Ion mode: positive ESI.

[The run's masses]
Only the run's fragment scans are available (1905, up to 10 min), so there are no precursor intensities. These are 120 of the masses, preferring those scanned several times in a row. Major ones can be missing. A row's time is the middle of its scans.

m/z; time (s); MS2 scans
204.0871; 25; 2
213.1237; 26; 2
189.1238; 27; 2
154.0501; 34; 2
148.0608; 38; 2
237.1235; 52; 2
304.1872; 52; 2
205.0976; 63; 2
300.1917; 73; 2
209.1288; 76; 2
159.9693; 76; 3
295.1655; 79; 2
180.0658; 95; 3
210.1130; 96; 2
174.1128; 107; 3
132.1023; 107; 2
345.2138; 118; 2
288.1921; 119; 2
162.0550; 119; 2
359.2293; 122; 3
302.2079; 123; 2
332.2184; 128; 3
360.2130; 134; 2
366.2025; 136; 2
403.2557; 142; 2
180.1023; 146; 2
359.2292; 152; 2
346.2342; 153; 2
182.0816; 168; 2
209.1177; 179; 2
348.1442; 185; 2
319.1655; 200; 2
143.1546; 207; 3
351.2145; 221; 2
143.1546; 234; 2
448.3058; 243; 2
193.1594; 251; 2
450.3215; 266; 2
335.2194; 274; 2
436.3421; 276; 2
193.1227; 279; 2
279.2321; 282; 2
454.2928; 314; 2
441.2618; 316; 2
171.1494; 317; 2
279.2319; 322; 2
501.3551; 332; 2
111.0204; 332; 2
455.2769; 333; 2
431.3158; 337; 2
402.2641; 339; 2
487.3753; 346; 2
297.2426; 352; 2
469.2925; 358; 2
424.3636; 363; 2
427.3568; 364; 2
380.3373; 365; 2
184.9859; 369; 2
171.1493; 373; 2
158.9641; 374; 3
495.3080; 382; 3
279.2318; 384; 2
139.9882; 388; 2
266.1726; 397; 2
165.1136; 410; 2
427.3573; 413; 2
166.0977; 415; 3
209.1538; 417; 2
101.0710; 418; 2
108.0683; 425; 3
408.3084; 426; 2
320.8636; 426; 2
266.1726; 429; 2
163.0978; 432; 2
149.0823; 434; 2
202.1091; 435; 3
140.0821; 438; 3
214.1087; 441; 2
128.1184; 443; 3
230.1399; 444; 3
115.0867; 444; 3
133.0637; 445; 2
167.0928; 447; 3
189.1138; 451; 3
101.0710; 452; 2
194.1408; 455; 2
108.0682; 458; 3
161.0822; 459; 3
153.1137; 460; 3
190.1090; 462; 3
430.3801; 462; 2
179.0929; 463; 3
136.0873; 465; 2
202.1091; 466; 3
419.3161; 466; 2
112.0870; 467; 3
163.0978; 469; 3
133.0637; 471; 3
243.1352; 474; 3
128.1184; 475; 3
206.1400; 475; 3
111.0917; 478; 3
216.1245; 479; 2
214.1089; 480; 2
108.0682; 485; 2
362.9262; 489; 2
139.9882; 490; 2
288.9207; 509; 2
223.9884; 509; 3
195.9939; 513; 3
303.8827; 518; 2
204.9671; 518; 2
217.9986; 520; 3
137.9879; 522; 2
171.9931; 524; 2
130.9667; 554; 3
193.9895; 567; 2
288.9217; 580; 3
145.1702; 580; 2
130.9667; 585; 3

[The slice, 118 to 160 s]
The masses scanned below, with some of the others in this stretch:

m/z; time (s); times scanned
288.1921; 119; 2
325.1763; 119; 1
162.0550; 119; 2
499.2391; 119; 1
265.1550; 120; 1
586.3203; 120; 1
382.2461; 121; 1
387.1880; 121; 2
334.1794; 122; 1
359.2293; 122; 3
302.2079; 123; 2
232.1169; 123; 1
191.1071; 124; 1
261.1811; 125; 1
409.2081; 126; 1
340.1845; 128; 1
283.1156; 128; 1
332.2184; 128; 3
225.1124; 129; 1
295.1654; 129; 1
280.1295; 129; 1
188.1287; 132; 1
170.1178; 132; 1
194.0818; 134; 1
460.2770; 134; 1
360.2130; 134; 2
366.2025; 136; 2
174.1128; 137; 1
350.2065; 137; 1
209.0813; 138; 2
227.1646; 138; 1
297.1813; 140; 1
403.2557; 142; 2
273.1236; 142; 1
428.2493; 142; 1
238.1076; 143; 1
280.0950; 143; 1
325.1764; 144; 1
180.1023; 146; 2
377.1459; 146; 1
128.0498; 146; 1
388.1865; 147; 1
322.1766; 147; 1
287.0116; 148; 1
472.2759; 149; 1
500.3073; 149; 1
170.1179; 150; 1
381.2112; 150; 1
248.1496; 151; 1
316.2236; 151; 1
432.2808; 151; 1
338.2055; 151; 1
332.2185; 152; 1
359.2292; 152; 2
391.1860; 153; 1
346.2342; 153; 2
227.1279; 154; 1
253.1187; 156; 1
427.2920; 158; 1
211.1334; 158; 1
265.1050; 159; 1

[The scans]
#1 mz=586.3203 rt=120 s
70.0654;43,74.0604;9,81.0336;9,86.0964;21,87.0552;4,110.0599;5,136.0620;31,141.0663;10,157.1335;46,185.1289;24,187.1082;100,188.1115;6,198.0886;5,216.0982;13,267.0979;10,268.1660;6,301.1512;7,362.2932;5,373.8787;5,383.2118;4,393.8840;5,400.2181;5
Likely formula C25H43N7O9 ([M+H]+, ion C25H44N7O9+). Likely class: Polypeptides.
Peaks:
- 301.1512: C12H21N4O5+
- 268.1660: C13H22N3O3+
- 267.0979: C12H15N2O5+
- 216.0982: C8H14N3O4+
- 187.1082: C8H15N2O3+
- 185.1289: C9H17N2O2+
- 157.1335: C8H17N2O+
- 141.0663: C6H9N2O2+
- 136.0620: C5H6N5+
- 110.0599: C6H8NO+
- 87.0552: C3H7N2O+
- 86.0964: C5H12N+
- 81.0336: C5H5O+
- 74.0604: C3H8NO+
- 70.0654: C4H8N+

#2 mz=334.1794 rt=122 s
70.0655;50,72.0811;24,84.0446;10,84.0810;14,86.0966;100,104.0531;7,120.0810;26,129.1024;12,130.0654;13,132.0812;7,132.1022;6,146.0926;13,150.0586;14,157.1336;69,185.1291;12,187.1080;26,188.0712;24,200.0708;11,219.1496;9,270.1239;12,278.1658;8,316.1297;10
Likely formula C14H27N3O4S ([M+H]+, ion C14H28N3O4S+).
Peaks:
- 219.1496: C13H19N2O+
- 200.0708: C4H14N3O4S+
- 187.1080: C8H15N2O3+
- 185.1291: C9H17N2O2+
- 157.1336: C8H17N2O+
- 150.0586: C5H12NO2S+
- 146.0926: C5H12N3O2+
- 132.1022: C6H14NO2+
- 132.0812: C9H10N+
- 130.0654: C9H8N+
- 129.1024: C6H13N2O+
- 120.0810: C8H10N+
- 104.0531: C4H10NS+
- 86.0966: C5H12N+
- 84.0810: C5H10N+
- 84.0446: C4H6NO+
- 72.0811: C4H10N+
- 70.0655: C4H8N+

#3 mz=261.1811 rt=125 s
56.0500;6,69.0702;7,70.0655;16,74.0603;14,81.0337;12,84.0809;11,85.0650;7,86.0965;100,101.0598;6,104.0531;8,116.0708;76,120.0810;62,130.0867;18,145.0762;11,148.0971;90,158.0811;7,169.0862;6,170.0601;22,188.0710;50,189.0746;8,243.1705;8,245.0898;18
Likely formula C12H24N2O4 ([M+H]+, ion C12H25N2O4+). Likely class: Carboxylic acids and derivatives.
Peaks:
- 243.1705: C12H23N2O3+ loss of H2O
- 169.0862: C9H13O3+
- 158.0811: C7H12NO3+
- 148.0971: C6H14NO3+
- 145.0762: C9H9N2+
- 130.0867: C6H12NO2+
- 120.0810: C8H10N+
- 116.0708: C5H10NO2+
- 101.0598: C5H9O2+
- 86.0965: C5H12N+
- 85.0650: C5H9O+
- 84.0809: C5H10N+
- 81.0337: C5H5O+
- 74.0603: C3H8NO+
- 70.0655: C4H8N+
- 69.0702: C5H9+
- 56.0500: C3H6N+
Ranked candidates for C12H24N2O4 [M+H]+:
- 0.11 CCC(C)C(N)C(=O)NC(C(=O)O)C(O)C(C)C (in silico)
- 0.89 not listed

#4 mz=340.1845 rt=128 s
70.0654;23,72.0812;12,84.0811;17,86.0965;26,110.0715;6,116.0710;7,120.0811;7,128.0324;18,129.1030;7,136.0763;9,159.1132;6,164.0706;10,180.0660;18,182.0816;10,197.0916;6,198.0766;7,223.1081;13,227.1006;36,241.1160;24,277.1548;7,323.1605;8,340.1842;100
Likely formula C14H27N3O5 ([M+Na]+, ion C14H27N3NaO5+).
Peaks:
- 340.1842: C14H27N3NaO5+ precursor
- 241.1160: C9H18N2NaO4+ loss of C5H9NO
- 227.1006: C8H16N2NaO4+
- 223.1081: C11H15N2O3+
- 198.0766: C9H12NO4+
- 197.0916: C9H13N2O3+
- 182.0816: C9H12NO3+
- 180.0660: C9H10NO3+
- 164.0706: C9H10NO2+
- 159.1132: C7H15N2O2+
- 136.0763: C8H10NO+
- 129.1030: C6H13N2O+
- 128.0324: C3H7NNaO3+
- 120.0811: C8H10N+
- 116.0710: C5H10NO2+
- 110.0715: C5H8N3+
- 86.0965: C5H12N+
- 84.0811: C5H10N+
- 72.0812: C4H10N+
- 70.0654: C4H8N+

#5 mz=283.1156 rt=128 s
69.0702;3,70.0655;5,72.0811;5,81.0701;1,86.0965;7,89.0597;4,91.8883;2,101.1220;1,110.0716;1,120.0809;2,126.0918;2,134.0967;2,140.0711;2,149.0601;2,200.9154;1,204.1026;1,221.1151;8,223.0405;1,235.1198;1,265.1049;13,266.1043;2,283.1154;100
Precursor loses H2O to 265.1049. Tentative formulas, best first: C10H15N6O4+, score 0.56. Top candidate: [M+H]+ of C10H14N6O4. Under C10H15N6O4+: assigned product ions: 265.1049 C10H13N6O3+, 221.1151 C9H13N6O+, 140.0711 C7H10NO2+, 126.0918 C7H12NO+, 110.0716 C5H8N3+, 89.0597 C4H9O2+, 86.0965 C5H12N+, 81.0701 C6H9+, 72.0811 C4H10N+, 70.0655 C4H8N+, 69.0702 C5H9+.

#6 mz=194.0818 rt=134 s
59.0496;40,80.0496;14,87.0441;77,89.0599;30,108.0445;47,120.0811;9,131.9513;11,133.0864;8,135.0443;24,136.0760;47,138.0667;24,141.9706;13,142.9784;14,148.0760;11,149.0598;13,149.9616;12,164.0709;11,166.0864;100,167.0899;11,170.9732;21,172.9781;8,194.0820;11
Composition C10H12NO3+; not identified further.
Peaks:
- 194.0820: C10H12NO3+ precursor
- 166.0864: C9H12NO2+ loss of CO
- 164.0709: C9H10NO2+ loss of CH2O
- 149.0598: C9H9O2+ loss of CH3NO
- 148.0760: C9H10NO+ loss of CH2O2
- 136.0760: C8H10NO+ loss of C2H2O2
- 135.0443: C8H7O2+ loss of C2H5NO
- 120.0811: C8H10N+ loss of C2H2O3
- 108.0445: C6H6NO+ loss of C4H6O2
- 89.0599: C4H9O2+
- 87.0441: C4H7O2+
- 80.0496: C5H6N+
- 59.0496: C3H7O+

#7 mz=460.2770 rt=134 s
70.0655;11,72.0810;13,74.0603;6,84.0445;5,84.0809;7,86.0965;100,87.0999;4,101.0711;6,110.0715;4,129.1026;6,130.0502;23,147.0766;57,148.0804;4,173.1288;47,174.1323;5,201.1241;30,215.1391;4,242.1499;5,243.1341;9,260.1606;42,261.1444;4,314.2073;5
Likely formula C20H37N5O7 ([M+H]+, ion C20H38N5O7+).
Peaks:
- 314.2073: C15H28N3O4+
- 261.1444: C11H21N2O5+
- 260.1606: C11H22N3O4+
- 243.1341: C11H19N2O4+
- 242.1499: C11H20N3O3+
- 215.1391: C10H19N2O3+
- 201.1241: C9H17N2O3+
- 173.1288: C8H17N2O2+
- 147.0766: C5H11N2O3+
- 130.0502: C5H8NO3+
- 129.1026: C6H13N2O+
- 110.0715: C5H8N3+
- 101.0711: C4H9N2O+
- 86.0965: C5H12N+
- 84.0809: C5H10N+
- 84.0445: C4H6NO+
- 74.0603: C3H8NO+
- 72.0810: C4H10N+
- 70.0655: C4H8N+

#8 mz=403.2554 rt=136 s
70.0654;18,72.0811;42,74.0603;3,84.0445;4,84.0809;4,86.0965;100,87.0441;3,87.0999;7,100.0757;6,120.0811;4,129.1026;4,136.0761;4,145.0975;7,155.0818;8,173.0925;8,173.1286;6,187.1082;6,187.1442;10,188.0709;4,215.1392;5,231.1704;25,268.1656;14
Likely formula C18H34N4O6 ([M+H]+, ion C18H35N4O6+).
Peaks:
- 268.1656: C13H22N3O3+
- 231.1704: C11H23N2O3+
- 215.1392: C10H19N2O3+
- 187.1442: C9H19N2O2+
- 187.1082: C8H15N2O3+
- 173.1286: C8H17N2O2+
- 173.0925: C7H13N2O3+
- 155.0818: C7H11N2O2+
- 145.0975: C6H13N2O2+
- 100.0757: C5H10NO+
- 86.0965: C5H12N+
- 84.0809: C5H10N+
- 72.0811: C4H10N+
- 70.0654: C4H8N+

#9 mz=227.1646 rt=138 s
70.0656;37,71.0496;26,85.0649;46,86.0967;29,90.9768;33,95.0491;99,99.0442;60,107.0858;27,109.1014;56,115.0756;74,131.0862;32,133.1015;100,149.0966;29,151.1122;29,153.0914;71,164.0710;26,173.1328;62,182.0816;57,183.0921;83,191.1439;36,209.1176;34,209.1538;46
Precursor loses H2O to 209.1538, 2 H2O to 191.1439, 3 H2O to 173.1328. Fragments with one fitting formula: 153.0914 C9H13O2+, 151.1122 C10H15O+, 115.0756 C6H11O2+, 109.1014 C8H13+, 107.0858 C8H11+, 99.0442 C5H7O2+, 95.0491 C6H7O+, 85.0649 C5H9O+, 71.0496 C4H7O+.

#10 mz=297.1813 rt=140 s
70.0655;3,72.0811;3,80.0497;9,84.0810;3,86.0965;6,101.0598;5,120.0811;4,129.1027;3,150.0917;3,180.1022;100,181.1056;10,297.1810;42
Tentative composition C15H25N2O4+. This ion alone may not settle the call.
Peaks:
- 297.1810: C15H25N2O4+ precursor
- 180.1022: C10H14NO2+
- 101.0598: C5H9O2+
- 86.0965: C5H12N+
- 80.0497: C5H6N+

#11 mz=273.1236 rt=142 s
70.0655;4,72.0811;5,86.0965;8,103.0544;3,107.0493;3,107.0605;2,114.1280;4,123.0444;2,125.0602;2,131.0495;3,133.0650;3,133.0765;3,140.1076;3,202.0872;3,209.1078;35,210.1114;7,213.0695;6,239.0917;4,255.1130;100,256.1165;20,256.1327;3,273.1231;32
Likely formula C15H16N2O3 ([M+H]+, ion C15H17N2O3+). Likely class: Carboxylic acids and derivatives.
Peaks:
- 273.1231: C15H17N2O3+ precursor
- 255.1130: C15H15N2O2+ loss of H2O
- 209.1078: C14H13N2+ loss of CH2O2 + H2O
- 86.0965: C5H12N+
- 72.0811: C4H10N+

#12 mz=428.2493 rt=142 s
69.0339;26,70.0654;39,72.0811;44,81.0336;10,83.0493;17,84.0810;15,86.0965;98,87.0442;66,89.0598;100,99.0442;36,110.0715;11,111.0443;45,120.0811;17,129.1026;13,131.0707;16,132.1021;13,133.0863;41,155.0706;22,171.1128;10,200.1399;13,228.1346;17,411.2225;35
Composition C18H38NO10+; not identified further.
Peaks:
- 411.2225: C18H35O10+ loss of NH3
- 155.0706: C8H11O3+
- 133.0863: C6H13O3+
- 131.0707: C6H11O3+
- 111.0443: C6H7O2+
- 99.0442: C5H7O2+
- 89.0598: C4H9O2+
- 87.0442: C4H7O2+
- 83.0493: C5H7O+
- 81.0336: C5H5O+
- 69.0339: C4H5O+

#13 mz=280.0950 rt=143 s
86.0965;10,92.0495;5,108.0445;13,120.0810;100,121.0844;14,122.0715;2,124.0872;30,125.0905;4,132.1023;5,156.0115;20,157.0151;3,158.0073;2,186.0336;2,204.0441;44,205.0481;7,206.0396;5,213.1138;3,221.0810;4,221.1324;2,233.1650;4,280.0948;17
Fragments with one fitting formula: 132.1023 C6H14NO2+, 124.0872 C6H10N3+, 120.0810 C8H10N+, 108.0445 C6H6NO+, 92.0495 C6H6N+, 86.0965 C5H12N+. Commonly read as 120.0810 (phenylalanine immonium), though other structures fit.

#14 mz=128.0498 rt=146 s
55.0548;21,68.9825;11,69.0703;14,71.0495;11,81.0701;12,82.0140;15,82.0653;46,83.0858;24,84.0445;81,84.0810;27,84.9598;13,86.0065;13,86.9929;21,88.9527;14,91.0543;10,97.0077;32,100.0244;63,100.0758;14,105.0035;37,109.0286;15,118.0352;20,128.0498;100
Tentative composition C9H6N+. This ion alone may not settle the call. Some main peaks are unassigned, so the spectrum may be mixed.

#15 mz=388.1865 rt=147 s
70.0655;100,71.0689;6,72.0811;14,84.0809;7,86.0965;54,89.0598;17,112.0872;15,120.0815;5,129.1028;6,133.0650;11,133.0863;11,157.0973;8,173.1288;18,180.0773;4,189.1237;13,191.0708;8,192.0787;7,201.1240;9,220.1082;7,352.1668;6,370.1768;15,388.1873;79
Level 4: C20H25N3O5 | [M+H]+.
Peaks:
- 388.1873: C20H26N3O5+ precursor
- 370.1768: C20H24N3O4+ loss of H2O
- 352.1668: C20H22N3O3+ loss of 2 H2O
- 220.1082: C11H14N3O2+
- 201.1240: C9H17N2O3+
- 191.0708: C11H11O3+
- 189.1237: C8H17N2O3+
- 180.0773: C8H10N3O2+
- 173.1288: C8H17N2O2+
- 157.0973: C7H13N2O2+
- 133.0650: C9H9O+
- 129.1028: C6H13N2O+
- 120.0815: C8H10N+
- 112.0872: C5H10N3+
- 86.0965: C5H12N+
- 84.0809: C5H10N+
- 72.0811: C4H10N+
- 70.0655: C4H8N+

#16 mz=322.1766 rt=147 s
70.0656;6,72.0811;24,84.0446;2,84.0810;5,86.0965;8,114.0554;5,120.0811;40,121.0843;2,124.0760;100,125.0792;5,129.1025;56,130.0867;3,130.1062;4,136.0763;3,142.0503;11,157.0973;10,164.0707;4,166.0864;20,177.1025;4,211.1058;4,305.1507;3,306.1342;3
Likely formula C16H23N3O4 ([M+H]+, ion C16H24N3O4+).
Peaks:
- 166.0864: C9H12NO2+
- 157.0973: C7H13N2O2+
- 142.0503: C6H8NO3+
- 129.1025: C6H13N2O+
- 124.0760: C7H10NO+
- 120.0811: C8H10N+
- 114.0554: C5H8NO2+
- 86.0965: C5H12N+
- 84.0810: C5H10N+
- 72.0811: C4H10N+
- 70.0656: C4H8N+

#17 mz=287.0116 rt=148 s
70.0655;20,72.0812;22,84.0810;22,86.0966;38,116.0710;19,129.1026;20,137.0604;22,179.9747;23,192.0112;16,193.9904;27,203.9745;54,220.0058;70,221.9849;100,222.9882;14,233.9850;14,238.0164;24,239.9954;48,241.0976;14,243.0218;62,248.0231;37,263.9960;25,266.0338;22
Likely iron adduct ion: FeC12H11N2O3+.

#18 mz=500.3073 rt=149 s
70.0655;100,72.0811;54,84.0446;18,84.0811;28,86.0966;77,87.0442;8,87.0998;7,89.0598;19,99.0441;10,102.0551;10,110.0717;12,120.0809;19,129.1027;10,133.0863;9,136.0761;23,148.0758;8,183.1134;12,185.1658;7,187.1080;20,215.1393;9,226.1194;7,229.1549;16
Tentative composition C23H42N5O7+. This scan alone may not settle the call.
Peaks:
- 229.1549: C11H21N2O3+
- 226.1194: C10H16N3O3+
- 215.1393: C10H19N2O3+
- 187.1080: C8H15N2O3+
- 185.1658: C10H21N2O+
- 183.1134: C9H15N2O2+
- 148.0758: C9H10NO+
- 136.0761: C8H10NO+
- 133.0863: C6H13O3+
- 129.1027: C6H13N2O+
- 120.0809: C8H10N+
- 110.0717: C5H8N3+
- 102.0551: C4H8NO2+
- 99.0441: C5H7O2+
- 89.0598: C4H9O2+
- 87.0442: C4H7O2+
- 86.0966: C5H12N+
- 84.0811: C5H10N+
- 84.0446: C4H6NO+
- 72.0811: C4H10N+
- 70.0655: C4H8N+

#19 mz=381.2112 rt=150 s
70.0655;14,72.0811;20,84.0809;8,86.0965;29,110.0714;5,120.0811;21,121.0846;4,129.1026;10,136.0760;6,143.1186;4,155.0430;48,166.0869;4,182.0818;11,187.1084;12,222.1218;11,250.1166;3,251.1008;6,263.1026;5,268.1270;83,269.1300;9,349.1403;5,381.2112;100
Tentative composition C16H30N4NaO5+.
Peaks:
- 381.2112: C16H30N4NaO5+ precursor
- 268.1270: C10H19N3NaO4+
- 251.1008: C10H16N2NaO4+
- 250.1166: C10H17N3NaO3+
- 222.1218: C9H17N3NaO2+
- 187.1084: C8H15N2O3+
- 182.0818: C9H12NO3+
- 166.0869: C9H12NO2+
- 155.0430: C4H8N2NaO3+
- 143.1186: C7H15N2O+
- 136.0760: C8H10NO+
- 129.1026: C6H13N2O+
- 120.0811: C8H10N+
- 110.0714: C5H8N3+
- 86.0965: C5H12N+
- 84.0809: C5H10N+
- 72.0811: C4H10N+
- 70.0655: C4H8N+

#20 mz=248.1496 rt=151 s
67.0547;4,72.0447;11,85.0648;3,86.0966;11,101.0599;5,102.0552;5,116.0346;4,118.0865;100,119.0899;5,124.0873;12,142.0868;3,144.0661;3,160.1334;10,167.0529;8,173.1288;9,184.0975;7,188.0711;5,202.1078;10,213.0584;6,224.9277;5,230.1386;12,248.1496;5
Likely CCOC(=O)CCNC(=O)C(O)C(C)(C)CO (C11H21NO5, [M+H]+).
Peaks:
- 248.1496: C11H22NO5+ precursor
- 230.1386: C11H20NO4+ loss of H2O
- 202.1078: C9H16NO4+ loss of C2H6O
- 184.0975: C9H14NO3+
- 160.1334: C8H18NO2+ loss of C3H4O3
- 118.0865: C5H12NO2+ (*NCCC(=O)OCC)
- 102.0552: C4H8NO2+
- 101.0599: C5H9O2+
- 86.0966: C5H12N+
- 72.0447: C3H6NO+
Ranked candidates for C11H21NO5 [M+H]+:
- 0.71 CCOC(=O)CCNC(=O)C(O)C(C)(C)CO
- 0.29 not listed

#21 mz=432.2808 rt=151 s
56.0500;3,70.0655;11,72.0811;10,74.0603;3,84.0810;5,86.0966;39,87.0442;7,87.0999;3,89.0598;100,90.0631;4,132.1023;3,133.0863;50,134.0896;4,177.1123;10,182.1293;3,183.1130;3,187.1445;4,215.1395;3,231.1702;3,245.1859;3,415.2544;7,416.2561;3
Composition C18H42NO10+; not identified further. Likely class: Organooxygen compounds.
Peaks:
- 415.2544: C18H39O10+ loss of NH3
- 177.1123: C8H17O4+
- 133.0863: C6H13O3+
- 89.0598: C4H9O2+
- 87.0442: C4H7O2+

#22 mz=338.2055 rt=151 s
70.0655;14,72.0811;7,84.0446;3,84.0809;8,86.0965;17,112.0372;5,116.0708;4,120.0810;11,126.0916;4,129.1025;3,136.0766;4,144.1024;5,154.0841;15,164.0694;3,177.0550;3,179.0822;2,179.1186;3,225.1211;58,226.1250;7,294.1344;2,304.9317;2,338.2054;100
Likely formula C15H29N3O4 ([M+Na]+, ion C15H29N3NaO4+).
Peaks:
- 338.2054: C15H29N3NaO4+ precursor
- 225.1211: C9H18N2NaO3+
- 179.1186: C10H15N2O+
- 177.0550: C10H9O3+
- 164.0694: C7H11NNaO2+
- 154.0841: C6H13NNaO2+
- 144.1024: C7H14NO2+
- 136.0766: C8H10NO+
- 129.1025: C6H13N2O+
- 126.0916: C7H12NO+
- 120.0810: C8H10N+
- 116.0708: C5H10NO2+
- 112.0372: C3H7NNaO2+
- 86.0965: C5H12N+
- 84.0809: C5H10N+
- 84.0446: C4H6NO+
- 72.0811: C4H10N+
- 70.0655: C4H8N+

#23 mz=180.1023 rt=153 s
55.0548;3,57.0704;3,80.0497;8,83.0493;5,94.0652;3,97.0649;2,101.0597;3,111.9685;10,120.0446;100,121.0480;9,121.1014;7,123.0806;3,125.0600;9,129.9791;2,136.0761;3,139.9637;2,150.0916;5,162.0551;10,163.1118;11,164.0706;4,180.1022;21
Tentative composition C10H14NO2+.
Peaks:
- 180.1022: C10H14NO2+ precursor
- 150.0916: C9H12NO+ loss of CH2O
- 125.0600: C7H9O2+ loss of C3H5N
- 121.1014: C9H13+ loss of CHNO2
- 120.0446: C7H6NO+ loss of C3H8O
- 83.0493: C5H7O+ loss of C5H7NO
- 80.0497: C5H6N+

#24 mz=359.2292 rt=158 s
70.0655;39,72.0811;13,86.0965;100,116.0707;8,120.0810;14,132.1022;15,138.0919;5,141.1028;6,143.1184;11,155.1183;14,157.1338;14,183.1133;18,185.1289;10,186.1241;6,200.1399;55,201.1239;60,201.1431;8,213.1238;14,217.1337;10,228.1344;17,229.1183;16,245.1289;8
[M+H]+ of C16H30N4O5; a weak lead is Asn-Leu-Ile, CCC(C)C(NC(=O)C(CC(C)C)NC(=O)C(N)CC(N)=O)C(=O)O or something close to it. Likely class: Polypeptides.
Peaks:
- 245.1289: C14H17N2O2+
- 229.1183: C10H17N2O4+
- 228.1344: C10H18N3O3+
- 217.1337: C13H17N2O+
- 213.1238: C10H17N2O3+
- 201.1239: C9H17N2O3+
- 200.1399: C9H18N3O2+
- 186.1241: C8H16N3O2+
- 185.1289: C9H17N2O2+
- 183.1133: C9H15N2O2+
- 157.1338: C8H17N2O+
- 155.1183: C8H15N2O+
- 143.1184: C7H15N2O+
- 141.1028: C7H13N2O+
- 138.0919: C8H12NO+
- 132.1022: C6H14NO2+
- 120.0810: C8H10N+
- 116.0707: C5H10NO2+
- 86.0965: C5H12N+
- 72.0811: C4H10N+
- 70.0655: C4H8N+

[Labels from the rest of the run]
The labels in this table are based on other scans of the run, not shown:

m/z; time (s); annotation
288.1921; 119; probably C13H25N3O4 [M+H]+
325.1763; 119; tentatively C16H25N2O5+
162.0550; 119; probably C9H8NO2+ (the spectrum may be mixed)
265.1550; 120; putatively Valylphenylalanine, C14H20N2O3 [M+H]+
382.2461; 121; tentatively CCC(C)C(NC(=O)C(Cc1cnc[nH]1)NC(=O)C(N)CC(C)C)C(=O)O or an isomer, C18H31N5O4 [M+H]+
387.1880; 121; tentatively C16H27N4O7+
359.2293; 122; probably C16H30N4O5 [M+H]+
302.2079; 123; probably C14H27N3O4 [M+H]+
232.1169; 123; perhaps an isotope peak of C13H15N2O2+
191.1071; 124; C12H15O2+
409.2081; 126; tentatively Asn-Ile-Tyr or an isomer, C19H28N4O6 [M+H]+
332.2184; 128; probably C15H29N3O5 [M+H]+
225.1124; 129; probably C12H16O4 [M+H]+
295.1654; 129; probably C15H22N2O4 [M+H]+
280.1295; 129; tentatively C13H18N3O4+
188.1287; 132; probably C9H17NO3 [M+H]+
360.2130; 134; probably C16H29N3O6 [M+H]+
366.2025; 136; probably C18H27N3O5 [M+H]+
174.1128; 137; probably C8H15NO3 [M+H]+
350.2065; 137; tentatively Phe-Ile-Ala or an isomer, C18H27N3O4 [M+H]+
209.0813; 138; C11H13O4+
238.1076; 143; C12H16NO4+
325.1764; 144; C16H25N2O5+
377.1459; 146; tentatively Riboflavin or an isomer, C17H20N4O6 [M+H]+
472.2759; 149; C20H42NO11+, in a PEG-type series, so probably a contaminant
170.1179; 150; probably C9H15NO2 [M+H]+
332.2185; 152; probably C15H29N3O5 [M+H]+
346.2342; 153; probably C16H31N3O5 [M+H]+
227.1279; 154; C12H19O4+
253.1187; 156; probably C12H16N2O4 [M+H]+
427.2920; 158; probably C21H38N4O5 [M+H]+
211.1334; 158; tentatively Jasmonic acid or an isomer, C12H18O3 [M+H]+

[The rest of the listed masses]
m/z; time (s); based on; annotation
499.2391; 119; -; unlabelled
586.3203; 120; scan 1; probably C25H43N7O9 [M+H]+
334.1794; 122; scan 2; probably C14H27N3O4S [M+H]+
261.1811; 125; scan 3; probably C12H24N2O4 [M+H]+
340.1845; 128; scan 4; probably C14H27N3O5 [M+Na]+
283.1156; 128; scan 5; unlabelled
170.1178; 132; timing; probably [M+H-H2O]+ of the molecule that gives 188.1287 (C9H17NO3)
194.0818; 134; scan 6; C10H12NO3+
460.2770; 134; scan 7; probably C20H37N5O7 [M+H]+
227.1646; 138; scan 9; unlabelled
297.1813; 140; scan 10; tentatively C15H25N2O4+
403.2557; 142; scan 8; probably C18H34N4O6 [M+H]+
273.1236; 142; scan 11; probably C15H16N2O3 [M+H]+
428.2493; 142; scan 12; C18H38NO10+, in a PEG-type series, so probably a contaminant
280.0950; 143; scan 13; unlabelled
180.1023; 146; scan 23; tentatively C10H14NO2+
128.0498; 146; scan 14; tentatively C9H6N+ (the spectrum may be mixed)
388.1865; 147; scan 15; probably C20H25N3O5 [M+H]+
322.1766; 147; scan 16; probably C16H23N3O4 [M+H]+
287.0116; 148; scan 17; probably an iron adduct ion
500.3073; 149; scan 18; tentatively C23H42N5O7+
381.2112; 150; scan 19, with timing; probably [M+Na]+ of the molecule that gives 359.2292 (tentatively Asn-Leu-Ile or an isomer)
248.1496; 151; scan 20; likely CCOC(=O)CCNC(=O)C(O)C(C)(C)CO, C11H21NO5 [M+H]+
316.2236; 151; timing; probably [M+H]+ of the molecule that gives 338.2055 (C15H29N3O4)
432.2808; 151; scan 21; C18H42NO10+
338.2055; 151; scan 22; probably C15H29N3O4 [M+Na]+
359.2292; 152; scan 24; tentatively Asn-Leu-Ile or an isomer, C16H30N4O5 [M+H]+
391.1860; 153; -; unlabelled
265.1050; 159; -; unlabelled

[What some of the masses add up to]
- At 132 s, 2 masses probably come from one molecule, C9H17NO3: 188.1287 [M+H]+ and 170.1178 [M+H-H2O]+.
- At 151 s, 2 masses probably come from one molecule, C15H29N3O4: 338.2055 [M+Na]+ and 316.2236 [M+H]+.
- At 152 s, 2 masses probably come from one molecule, tentatively Asn-Leu-Ile or an isomer (C16H30N4O5): 359.2292 [M+H]+ and 381.2112 [M+Na]+.